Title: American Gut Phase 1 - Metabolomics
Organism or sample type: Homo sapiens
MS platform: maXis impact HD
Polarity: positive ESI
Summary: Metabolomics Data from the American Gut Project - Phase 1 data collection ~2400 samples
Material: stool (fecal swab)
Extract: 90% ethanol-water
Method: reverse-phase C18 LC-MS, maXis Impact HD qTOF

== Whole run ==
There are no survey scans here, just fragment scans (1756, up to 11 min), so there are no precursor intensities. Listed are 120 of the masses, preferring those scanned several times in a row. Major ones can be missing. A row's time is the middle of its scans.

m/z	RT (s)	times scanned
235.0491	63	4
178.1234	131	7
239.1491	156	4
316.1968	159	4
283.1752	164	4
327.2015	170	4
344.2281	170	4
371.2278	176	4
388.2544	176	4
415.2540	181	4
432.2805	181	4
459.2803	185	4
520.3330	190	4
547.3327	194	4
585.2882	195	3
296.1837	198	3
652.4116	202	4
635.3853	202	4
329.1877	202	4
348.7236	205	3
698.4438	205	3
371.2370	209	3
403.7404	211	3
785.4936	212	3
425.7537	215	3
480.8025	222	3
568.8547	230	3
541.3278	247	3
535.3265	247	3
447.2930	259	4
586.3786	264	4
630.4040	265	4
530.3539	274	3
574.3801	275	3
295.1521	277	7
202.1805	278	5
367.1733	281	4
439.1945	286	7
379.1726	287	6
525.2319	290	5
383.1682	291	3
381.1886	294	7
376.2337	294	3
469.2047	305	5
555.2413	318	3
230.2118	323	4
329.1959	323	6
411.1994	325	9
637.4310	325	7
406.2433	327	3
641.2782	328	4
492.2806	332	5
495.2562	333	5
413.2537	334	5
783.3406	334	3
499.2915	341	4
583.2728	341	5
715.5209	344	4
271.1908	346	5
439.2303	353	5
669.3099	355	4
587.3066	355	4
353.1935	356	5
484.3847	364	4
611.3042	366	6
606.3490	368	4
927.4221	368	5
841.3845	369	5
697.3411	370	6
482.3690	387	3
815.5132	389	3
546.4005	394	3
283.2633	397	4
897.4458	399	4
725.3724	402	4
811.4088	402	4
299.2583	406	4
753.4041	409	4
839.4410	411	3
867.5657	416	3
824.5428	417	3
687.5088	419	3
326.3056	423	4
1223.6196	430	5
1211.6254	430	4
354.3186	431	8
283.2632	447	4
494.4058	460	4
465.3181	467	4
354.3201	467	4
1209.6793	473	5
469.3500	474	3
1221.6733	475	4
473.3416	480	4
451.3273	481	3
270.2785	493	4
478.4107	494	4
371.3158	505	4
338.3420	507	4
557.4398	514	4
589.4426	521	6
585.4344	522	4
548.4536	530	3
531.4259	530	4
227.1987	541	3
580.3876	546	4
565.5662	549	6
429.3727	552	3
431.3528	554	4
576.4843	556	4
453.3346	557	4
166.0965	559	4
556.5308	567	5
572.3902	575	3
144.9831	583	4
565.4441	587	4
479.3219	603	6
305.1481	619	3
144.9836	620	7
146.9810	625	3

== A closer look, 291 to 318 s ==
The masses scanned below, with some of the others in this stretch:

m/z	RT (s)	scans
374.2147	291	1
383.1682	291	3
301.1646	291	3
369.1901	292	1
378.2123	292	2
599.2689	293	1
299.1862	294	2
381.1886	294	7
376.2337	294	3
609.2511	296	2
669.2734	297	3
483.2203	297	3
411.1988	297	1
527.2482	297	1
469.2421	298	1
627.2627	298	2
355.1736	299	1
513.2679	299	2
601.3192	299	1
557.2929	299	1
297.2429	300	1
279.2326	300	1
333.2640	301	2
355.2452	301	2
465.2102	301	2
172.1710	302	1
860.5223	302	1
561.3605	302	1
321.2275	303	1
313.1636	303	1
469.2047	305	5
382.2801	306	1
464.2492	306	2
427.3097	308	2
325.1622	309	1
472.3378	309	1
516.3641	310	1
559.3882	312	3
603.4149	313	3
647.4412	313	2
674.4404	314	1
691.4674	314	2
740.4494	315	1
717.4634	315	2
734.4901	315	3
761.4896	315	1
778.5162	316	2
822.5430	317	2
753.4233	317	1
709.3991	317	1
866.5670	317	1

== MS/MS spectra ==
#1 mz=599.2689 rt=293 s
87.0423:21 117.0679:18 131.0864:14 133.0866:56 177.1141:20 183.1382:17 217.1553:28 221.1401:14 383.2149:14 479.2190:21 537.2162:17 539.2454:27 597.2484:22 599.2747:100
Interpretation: Neutral losses: C2H4O2 to 539.2454.

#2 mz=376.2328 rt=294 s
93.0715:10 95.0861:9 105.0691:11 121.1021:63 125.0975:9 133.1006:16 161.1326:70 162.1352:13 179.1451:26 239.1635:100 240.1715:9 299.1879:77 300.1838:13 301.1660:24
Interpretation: Ion C18H34NO7+, likely [M+NH4]+ of C18H30O7; structure open.

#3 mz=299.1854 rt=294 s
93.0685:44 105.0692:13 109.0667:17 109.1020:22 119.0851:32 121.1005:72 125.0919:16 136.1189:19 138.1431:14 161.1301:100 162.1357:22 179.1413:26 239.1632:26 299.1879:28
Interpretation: The ion is C16H27O5+.

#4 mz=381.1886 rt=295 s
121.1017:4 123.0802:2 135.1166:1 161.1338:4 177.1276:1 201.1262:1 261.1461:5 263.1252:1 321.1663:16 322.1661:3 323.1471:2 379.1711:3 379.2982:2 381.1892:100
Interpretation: Appears at about the same time as scan 2, and together they fit one molecule, C18H30O7, as [M+NH4]+ there and [M+Na]+ here. So this ion is probably C18H30NaO7+.
Ranked candidates for C18H30O7 [M+Na]+: 2-[6-(2,4-diacetyloxybutyl)-3-methyloxan-2-yl]ethyl acetate, CC(=O)OCCC(CC1CCC(C)C(CCOC(C)=O)O1)OC(C)=O 0.18; none of these 0.82
Peaks: 121.1017 = C9H13+; 123.0802 = C8H11O+; 135.1166 = C10H15+; 177.1276 = C12H17O+; 201.1262 = C14H17O+; 261.1461 = C14H22NaO3+; 263.1252 = C13H20NaO4+; 321.1663 = C16H26NaO5+; 381.1892 = precursor

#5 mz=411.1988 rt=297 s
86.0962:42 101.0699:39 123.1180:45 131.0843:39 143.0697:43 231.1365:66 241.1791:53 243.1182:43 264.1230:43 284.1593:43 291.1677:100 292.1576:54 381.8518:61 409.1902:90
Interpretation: Neutral losses: C6H12O6 to 231.1365. Small ions: 101.0699 C4H9N2O+, 86.0962 C5H12N+. Commonly read as 86.0962 (leucine or isoleucine immonium), though other structures fit.

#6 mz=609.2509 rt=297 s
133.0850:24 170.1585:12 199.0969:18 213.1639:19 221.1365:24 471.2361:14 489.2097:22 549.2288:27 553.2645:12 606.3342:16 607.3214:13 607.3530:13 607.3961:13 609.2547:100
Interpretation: Ion formula probably C28H42NaO13+. Confidence 0.55.
Peaks: 199.0969 = C10H15O4+; 213.1639 = C16H21+; 221.1365 = C10H21O5+; 549.2288 = C26H38NaO11+; 609.2547 = precursor

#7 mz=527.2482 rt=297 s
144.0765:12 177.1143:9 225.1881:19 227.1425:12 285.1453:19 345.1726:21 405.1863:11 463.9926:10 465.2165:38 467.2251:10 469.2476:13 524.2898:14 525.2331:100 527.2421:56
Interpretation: No confident match or formula.

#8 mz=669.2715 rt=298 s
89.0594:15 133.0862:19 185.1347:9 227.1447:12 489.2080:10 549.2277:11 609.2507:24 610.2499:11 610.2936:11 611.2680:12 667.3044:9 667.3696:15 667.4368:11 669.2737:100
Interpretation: Neutral losses: C2H4O2 to 609.2507, C6H12O6 to 489.2080. Small ions: 89.0594 C4H9O2+. Commonly read as 89.0594 (polyethylene glycol unit), though other structures fit.

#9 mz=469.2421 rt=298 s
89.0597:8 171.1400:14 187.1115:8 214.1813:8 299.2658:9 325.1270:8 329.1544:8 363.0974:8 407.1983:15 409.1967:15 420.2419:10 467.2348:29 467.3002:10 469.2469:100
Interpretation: Small ions: 89.0597 C4H9O2+. Commonly read as 89.0597 (polyethylene glycol unit), though other structures fit.

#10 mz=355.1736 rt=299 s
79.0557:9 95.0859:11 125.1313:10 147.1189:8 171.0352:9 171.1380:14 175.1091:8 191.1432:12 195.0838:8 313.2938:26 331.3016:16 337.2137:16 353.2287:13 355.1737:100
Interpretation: Neutral losses: C6H12O6 to 175.1091. Small ions: 171.1380 C10H19O2+, 125.1313 C9H17+, 95.0859 C7H11+.

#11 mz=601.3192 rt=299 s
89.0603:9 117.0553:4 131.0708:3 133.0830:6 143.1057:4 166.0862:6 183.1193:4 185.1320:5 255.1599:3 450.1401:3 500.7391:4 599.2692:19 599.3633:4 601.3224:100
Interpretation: Small ions: 131.0708 C6H11O3+, 117.0553 C5H9O3+, 89.0603 C4H9O2+. Commonly read as 89.0603 (polyethylene glycol unit), though other structures fit.

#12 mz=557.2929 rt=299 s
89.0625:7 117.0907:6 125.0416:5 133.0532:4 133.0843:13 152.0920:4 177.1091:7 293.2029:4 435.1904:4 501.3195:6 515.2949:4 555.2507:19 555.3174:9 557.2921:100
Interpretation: Not annotated.

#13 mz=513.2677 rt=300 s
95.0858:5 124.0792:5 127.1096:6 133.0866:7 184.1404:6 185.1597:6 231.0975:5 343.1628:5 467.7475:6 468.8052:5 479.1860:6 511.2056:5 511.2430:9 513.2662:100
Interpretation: Ion formula probably C25H38N4NaO6+. This spectrum alone may not be enough to confirm it.

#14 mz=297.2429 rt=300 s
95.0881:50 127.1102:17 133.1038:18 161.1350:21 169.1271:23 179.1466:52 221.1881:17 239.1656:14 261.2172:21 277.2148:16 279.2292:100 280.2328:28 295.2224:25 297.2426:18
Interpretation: The ion is C18H33O3+. Some main peaks are unassigned, so the spectrum may be mixed.

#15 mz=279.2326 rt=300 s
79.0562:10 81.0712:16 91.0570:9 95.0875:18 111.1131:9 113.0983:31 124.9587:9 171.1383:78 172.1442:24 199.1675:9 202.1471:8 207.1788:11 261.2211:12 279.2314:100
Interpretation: Ion formula probably C18H31O2+. May be an in-source fragment.

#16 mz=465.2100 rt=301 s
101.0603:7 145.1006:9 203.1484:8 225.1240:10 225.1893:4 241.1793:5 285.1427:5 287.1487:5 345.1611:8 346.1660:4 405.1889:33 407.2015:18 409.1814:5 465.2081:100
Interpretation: Ion formula probably C22H34NaO9+. Confidence 0.57.
Peaks: 101.0603 = C5H9O2+; 145.1006 = C11H13+; 225.1240 = C14H18NaO+; 241.1793 = C14H25O3+; 287.1487 = C14H23O6+; 407.2015 = C20H32NaO7+; 409.1814 = C19H30NaO8+; 465.2081 = precursor

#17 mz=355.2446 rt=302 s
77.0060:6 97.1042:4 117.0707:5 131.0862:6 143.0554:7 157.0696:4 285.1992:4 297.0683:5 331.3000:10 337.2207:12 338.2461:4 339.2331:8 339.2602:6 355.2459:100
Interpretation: Small ions: 131.0862 C10H11+.

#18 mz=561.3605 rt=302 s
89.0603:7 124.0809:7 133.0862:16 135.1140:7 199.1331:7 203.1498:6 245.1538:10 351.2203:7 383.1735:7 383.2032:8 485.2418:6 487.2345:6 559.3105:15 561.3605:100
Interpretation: Small ions: 89.0603 C4H9O2+. Commonly read as 89.0603 (polyethylene glycol unit), though other structures fit.

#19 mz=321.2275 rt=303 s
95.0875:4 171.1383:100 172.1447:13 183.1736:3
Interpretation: Likely 2-[2-[2-(2-hydroxyethoxy)ethoxy]ethoxy]ethyl octanoate, CCCCCCCC(=O)OCCOCCOCCOCCO (C16H32O6, [M+H]+). Confidence 0.79.
Ranked candidates for C16H32O6 [M+H]+: 2-[2-[2-(2-hydroxyethoxy)ethoxy]ethoxy]ethyl octanoate, CCCCCCCC(=O)OCCOCCOCCOCCO 0.79; none of these 0.21
Peaks: 171.1383 = C10H19O2+ from *CCOC(=O)CCCCCCC

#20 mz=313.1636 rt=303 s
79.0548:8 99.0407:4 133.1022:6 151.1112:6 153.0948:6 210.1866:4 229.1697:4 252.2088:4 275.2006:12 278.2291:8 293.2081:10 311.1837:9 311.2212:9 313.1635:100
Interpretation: Neutral losses: C6H10O5 to 151.1112. Small ions: 79.0548 C6H7+.

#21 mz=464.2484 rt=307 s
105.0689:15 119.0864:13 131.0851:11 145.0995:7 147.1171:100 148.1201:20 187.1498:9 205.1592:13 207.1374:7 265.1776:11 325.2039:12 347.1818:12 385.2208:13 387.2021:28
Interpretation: Ion formula probably C21H38NO10+. Confidence 0.66.
Peaks: 105.0689 = C8H9+; 131.0851 = C10H11+; 147.1171 = C11H15+; 205.1592 = C14H21O+; 207.1374 = C13H19O2+; 385.2208 = C20H33O7+; 387.2021 = C19H31O8+

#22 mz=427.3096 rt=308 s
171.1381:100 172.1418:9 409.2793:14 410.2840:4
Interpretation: Small ions: 171.1381 C10H19O2+. Candidate ion formulas, none certain: C22H43N4O2S+ 0.41.

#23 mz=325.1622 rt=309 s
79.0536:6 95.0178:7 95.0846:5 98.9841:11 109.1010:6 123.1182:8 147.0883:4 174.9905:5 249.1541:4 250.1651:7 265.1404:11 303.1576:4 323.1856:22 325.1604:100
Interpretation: Ion formula probably C15H26NaO6+.

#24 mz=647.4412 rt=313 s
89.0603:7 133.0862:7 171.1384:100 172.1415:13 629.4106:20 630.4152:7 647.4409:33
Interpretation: Small ions: 171.1384 C10H19O2+, 89.0603 C4H9O2+.

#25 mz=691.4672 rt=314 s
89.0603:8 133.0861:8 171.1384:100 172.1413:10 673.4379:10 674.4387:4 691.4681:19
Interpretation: Small ions: 171.1384 C10H19O2+, 89.0603 C4H9O2+. Candidate ion formulas, none certain: C42H63N2O6+ 0.23; C37H63N4O8+ 0.11.

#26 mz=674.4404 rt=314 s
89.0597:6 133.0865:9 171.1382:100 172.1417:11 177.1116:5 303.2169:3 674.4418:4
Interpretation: Small ions: 171.1382 C10H19O2+, 89.0597 C4H9O2+.

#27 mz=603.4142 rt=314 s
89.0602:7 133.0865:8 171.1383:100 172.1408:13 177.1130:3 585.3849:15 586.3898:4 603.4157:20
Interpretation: Small ions: 171.1383 C10H19O2+, 89.0602 C4H9O2+.

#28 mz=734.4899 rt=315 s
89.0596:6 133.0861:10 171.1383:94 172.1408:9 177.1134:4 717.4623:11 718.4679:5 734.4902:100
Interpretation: Likely CCCCCCCC(=O)OCCOCCOCCOCCOCCOCCOCCOCCOCCOCCOCCOCCOCCO (C34H68O15, [M+NH4]+). Confidence 0.74. Class: Fatty Acyls.
Ranked candidates for C34H68O15 [M+NH4]+: CCCCCCCC(=O)OCCOCCOCCOCCOCCOCCOCCOCCOCCOCCOCCOCCOCCO 0.74; CCCCC(CC)C(=O)OCCOCCOCCOCCOCCOCCOCCOCCOCCOCCOCCOCCOCCO 0.04; none of these 0.22
Peaks: 89.0596 = C4H9O2+ from *CCOCCO; 171.1383 = C10H19O2+ from *CCOC(=O)CCCCCCC; 717.4623 = C34H69O15+; 734.4902 = precursor

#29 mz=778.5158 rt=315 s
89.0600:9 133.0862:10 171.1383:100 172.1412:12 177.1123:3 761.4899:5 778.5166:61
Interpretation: Likely CCCCCCCC(=O)OCCOCCOCCOCCOCCOCCOCCOCCOCCOCCOCCOCCOCCOCCO (C36H72O16, [M+NH4]+). Confidence 0.72.
Ranked candidates for C36H72O16 [M+NH4]+: CCCCCCCC(=O)OCCOCCOCCOCCOCCOCCOCCOCCOCCOCCOCCOCCOCCOCCO 0.72; CCCCC(CC)C(=O)OCCOCCOCCOCCOCCOCCOCCOCCOCCOCCOCCOCCOCCOCCO 0.04; none of these 0.24
Peaks: 89.0600 = C4H9O2+ from *CCOCCO; 171.1383 = C10H19O2+ from *CCOC(=O)CCCCCCC; 761.4899 = C36H73O16+; 778.5166 = precursor

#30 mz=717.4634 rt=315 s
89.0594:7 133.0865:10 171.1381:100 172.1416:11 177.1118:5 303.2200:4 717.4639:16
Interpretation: Appears at about the same time as scan 28, and together they fit one molecule, C34H68O15, as [M+NH4]+ there and [M+H]+ here. Likely CCCCCCCC(=O)OCCOCCOCCOCCOCCOCCOCCOCCOCCOCCOCCOCCOCCO (C34H68O15, [M+H]+). Confidence 0.75. Class: Fatty Acyls.
Ranked candidates for C34H68O15 [M+H]+: CCCCCCCC(=O)OCCOCCOCCOCCOCCOCCOCCOCCOCCOCCOCCOCCOCCO 0.75; none of these 0.25
Peaks: 89.0594 = C4H9O2+ from *CCOCCO; 171.1381 = C10H19O2+ from *CCOC(=O)CCCCCCC; 717.4639 = precursor

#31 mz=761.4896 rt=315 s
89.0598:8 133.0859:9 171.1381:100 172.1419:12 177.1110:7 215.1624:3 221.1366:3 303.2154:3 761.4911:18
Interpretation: Elutes with scan 29, and the two masses fit one molecule, C36H72O16, as [M+NH4]+ there and [M+H]+ here. [M+H]+ of C36H72O16; best candidate, uncertain: CCCCCCCC(=O)OCCOCCOCCOCCOCCOCCOCCOCCOCCOCCOCCOCCOCCOCCO. Confidence 0.70.
Ranked candidates for C36H72O16 [M+H]+: CCCCCCCC(=O)OCCOCCOCCOCCOCCOCCOCCOCCOCCOCCOCCOCCOCCOCCO 0.70; CCCCC(CC)C(=O)OCCOCCOCCOCCOCCOCCOCCOCCOCCOCCOCCOCCOCCOCCO 0.06; none of these 0.24
Peaks: 89.0598 = C4H9O2+; 171.1381 = C10H19O2+; 761.4911 = precursor

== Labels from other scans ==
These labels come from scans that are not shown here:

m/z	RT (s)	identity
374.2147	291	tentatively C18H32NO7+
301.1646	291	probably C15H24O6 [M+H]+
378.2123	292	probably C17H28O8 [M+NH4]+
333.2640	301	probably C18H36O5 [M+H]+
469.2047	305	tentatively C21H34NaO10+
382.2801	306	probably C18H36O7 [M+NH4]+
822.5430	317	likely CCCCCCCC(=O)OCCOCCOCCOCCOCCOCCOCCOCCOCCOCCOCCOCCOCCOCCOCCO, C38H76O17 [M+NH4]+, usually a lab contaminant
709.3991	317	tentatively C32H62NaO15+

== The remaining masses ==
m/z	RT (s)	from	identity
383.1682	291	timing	probably [M+Na]+ of the molecule that gives 378.2123 (C17H28O8)
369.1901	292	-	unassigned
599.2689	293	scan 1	unassigned
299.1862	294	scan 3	probably C16H27O5+
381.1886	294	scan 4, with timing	probably [M+Na]+ of the molecule that gives 376.2337 (C18H30O7)
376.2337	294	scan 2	probably C18H30O7 [M+NH4]+
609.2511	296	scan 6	tentatively C28H42NaO13+
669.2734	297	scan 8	unassigned
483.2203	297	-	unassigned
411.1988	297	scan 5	unassigned
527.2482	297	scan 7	unassigned
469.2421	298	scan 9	unassigned
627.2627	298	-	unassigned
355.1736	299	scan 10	unassigned
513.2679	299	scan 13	tentatively C25H38N4NaO6+
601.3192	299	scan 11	unassigned
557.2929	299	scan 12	unassigned
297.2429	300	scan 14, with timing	probably [M+H-2H2O]+ of the molecule that gives 333.2640 (C18H36O5)
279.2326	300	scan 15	tentatively C18H31O2+
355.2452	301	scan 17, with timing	probably [M+Na]+ of the molecule that gives 333.2640 (C18H36O5)
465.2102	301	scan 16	tentatively C22H34NaO9+
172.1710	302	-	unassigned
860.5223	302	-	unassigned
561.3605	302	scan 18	unassigned
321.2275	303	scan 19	likely 2-[2-[2-(2-hydroxyethoxy)ethoxy]ethoxy]ethyl octanoate, C16H32O6 [M+H]+, usually a lab contaminant
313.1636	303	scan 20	unassigned
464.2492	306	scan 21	tentatively C21H38NO10+
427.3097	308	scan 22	unassigned
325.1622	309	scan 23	tentatively C15H26NaO6+
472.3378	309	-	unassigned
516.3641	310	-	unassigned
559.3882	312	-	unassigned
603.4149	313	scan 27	unassigned
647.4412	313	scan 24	unassigned
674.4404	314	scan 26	unassigned
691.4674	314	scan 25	unassigned
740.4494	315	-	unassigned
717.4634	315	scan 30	likely CCCCCCCC(=O)OCCOCCOCCOCCOCCOCCOCCOCCOCCOCCOCCOCCOCCO, C34H68O15 [M+H]+, usually a lab contaminant
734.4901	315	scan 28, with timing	probably [M+NH4]+ of the molecule that gives 717.4634 (C34H68O15), usually a lab contaminant
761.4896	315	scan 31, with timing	probably [M+H]+ of the molecule that gives 778.5162 (C36H72O16), usually a lab contaminant
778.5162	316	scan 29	likely CCCCCCCC(=O)OCCOCCOCCOCCOCCOCCOCCOCCOCCOCCOCCOCCOCCOCCO, C36H72O16 [M+NH4]+, usually a lab contaminant
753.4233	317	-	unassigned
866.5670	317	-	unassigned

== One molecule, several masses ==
- At 292 s, 2 masses probably come from one molecule, C17H28O8: 378.2123 [M+NH4]+ and 383.1682 [M+Na]+.
- At 294 s, 2 masses probably come from one molecule, C18H30O7: 376.2337 [M+NH4]+ and 381.1886 [M+Na]+.
- At 301 s, 3 masses probably come from one molecule, C18H36O5: 333.2640 [M+H]+, 355.2452 [M+Na]+ and 297.2429 [M+H-2H2O]+.
- At 315 s, 2 masses probably come from one molecule, likely CCCCCCCC(=O)OCCOCCOCCOCCOCCOCCOCCOCCOCCOCCOCCOCCOCCO (C34H68O15), usually a lab contaminant: 717.4634 [M+H]+ and 734.4901 [M+NH4]+.
- At 316 s, 2 masses probably come from one molecule, likely CCCCCCCC(=O)OCCOCCOCCOCCOCCOCCOCCOCCOCCOCCOCCOCCOCCOCCO (C36H72O16), usually a lab contaminant: 778.5162 [M+NH4]+ and 761.4896 [M+H]+.